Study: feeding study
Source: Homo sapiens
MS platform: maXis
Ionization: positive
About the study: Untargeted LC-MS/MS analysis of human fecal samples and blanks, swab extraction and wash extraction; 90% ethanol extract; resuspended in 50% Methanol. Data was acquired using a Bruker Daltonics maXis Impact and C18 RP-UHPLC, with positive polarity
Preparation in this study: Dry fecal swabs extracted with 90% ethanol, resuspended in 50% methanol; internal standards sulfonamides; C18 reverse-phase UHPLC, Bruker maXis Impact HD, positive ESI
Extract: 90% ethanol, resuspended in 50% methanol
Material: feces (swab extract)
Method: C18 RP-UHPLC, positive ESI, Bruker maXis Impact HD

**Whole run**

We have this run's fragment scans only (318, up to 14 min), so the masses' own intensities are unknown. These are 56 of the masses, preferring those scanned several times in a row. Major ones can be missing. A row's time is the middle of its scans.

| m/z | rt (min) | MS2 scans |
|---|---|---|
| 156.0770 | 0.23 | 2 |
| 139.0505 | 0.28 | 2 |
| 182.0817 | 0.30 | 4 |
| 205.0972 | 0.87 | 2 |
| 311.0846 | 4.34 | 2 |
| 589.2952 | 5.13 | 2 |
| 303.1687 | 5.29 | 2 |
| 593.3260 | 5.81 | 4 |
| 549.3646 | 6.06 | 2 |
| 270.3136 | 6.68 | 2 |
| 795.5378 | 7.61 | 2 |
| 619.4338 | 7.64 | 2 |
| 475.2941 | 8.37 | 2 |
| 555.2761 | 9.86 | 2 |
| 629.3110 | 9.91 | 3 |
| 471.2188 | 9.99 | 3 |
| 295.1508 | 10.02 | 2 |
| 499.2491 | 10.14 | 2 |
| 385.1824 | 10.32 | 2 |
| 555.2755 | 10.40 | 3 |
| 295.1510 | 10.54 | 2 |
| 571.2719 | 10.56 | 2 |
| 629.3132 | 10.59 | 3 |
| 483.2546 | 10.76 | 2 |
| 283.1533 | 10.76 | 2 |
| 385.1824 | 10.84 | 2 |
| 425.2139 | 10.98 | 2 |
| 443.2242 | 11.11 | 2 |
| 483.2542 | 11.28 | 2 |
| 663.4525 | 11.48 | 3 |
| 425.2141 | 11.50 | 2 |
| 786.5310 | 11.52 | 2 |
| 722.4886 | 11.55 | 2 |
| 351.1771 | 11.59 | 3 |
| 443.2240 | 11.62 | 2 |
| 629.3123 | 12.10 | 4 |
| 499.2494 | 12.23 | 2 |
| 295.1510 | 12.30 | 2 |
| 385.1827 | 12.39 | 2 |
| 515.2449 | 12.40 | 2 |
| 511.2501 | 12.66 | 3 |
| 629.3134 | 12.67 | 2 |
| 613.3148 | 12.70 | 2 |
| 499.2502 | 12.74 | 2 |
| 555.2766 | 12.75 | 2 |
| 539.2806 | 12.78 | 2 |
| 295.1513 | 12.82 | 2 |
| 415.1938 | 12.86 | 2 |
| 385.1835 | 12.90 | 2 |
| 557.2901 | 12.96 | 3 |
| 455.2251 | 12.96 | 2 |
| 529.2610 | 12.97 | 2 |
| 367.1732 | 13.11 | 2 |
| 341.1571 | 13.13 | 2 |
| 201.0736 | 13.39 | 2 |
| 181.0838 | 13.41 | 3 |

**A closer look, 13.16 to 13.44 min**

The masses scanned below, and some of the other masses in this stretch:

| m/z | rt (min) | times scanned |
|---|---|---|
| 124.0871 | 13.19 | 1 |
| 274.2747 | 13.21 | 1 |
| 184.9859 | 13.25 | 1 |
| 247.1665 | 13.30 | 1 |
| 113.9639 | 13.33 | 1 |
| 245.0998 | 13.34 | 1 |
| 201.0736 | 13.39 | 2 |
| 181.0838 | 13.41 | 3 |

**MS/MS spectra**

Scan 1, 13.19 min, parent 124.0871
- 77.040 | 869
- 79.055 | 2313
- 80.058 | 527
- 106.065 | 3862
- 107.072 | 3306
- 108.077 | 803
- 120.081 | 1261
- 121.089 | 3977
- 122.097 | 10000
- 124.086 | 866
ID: Best ion formula, uncertain: C6H10N3+. A better scan would help confirm this. Much of the strong signal is not assigned to this ion.

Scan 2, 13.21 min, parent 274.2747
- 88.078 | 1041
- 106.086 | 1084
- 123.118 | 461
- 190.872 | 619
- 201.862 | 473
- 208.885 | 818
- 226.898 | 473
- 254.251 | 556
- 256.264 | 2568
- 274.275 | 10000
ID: Best ion formula, uncertain: C16H36NO2+. Estimated probability 0.84.
Ranked candidates: Palmitic acid, CCCCCCCCCCCCCCCC(=O)O as [M+NH4]+ 28% | Lauryldiethanolamine, CCCCCCCCCCCCN(CCO)CCO as [M+H]+ 10% | Methyl pentadecanoate, CCCCCCCCCCCCCCC(=O)OC as [M+NH4]+ 7% | other 55%
Fragment ions: m/z 106.086 C4H12NO2+ | m/z 123.118 C9H15+ | m/z 256.264 C16H34NO+ | m/z 274.275 C16H36NO2+ (precursor)

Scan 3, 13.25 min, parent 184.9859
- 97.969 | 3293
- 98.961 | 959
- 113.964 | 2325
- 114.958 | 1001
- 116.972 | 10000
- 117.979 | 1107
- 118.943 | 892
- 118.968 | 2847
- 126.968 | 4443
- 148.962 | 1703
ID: Reads as inorganic or metal-containing ion. Estimated probability 0.80.

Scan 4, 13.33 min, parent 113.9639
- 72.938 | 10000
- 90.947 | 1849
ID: Likely iron adduct ion: FeC2H4NO+. Estimated probability 0.97.

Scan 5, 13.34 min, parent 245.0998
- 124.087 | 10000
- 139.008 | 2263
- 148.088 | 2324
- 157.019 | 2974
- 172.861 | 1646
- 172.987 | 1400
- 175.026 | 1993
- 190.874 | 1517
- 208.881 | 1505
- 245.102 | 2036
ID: Tentatively 3-Isobutyl-1-methylxanthine, CC(C)Cn1c(=O)n(C)c(=O)c2[nH]cnc21 (C10H14N4O2, [M+Na]+). Estimated probability 0.58.
Fragment ions: m/z 124.087 C6H10N3+ | m/z 148.088 C8H10N3+ | m/z 245.102 C10H14N4NaO2+ (precursor)

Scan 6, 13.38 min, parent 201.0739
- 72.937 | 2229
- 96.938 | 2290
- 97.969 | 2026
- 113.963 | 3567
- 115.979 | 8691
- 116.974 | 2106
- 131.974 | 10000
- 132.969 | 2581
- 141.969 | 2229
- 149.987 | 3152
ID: Reads as inorganic or metal-containing ion. Estimated probability 0.80.

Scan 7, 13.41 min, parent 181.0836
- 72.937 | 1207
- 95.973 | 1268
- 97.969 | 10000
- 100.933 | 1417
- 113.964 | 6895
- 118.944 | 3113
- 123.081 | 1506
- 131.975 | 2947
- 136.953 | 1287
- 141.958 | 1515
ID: Reads as inorganic or metal-containing ion. Estimated probability 0.80.

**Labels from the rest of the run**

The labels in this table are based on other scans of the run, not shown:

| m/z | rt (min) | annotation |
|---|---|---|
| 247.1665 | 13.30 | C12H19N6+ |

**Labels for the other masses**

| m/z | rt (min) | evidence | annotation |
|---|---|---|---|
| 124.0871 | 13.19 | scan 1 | tentatively C6H10N3+ (the spectrum may be mixed) |
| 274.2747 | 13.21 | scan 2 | tentatively C16H36NO2+ |
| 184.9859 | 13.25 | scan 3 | probably an inorganic or metal-containing ion |
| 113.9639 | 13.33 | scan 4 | probably an iron adduct ion |
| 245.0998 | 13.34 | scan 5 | tentatively 3-Isobutyl-1-methylxanthine, C10H14N4O2 [M+Na]+ |
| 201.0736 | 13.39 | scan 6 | probably an inorganic or metal-containing ion |
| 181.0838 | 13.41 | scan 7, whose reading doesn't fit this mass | not assigned |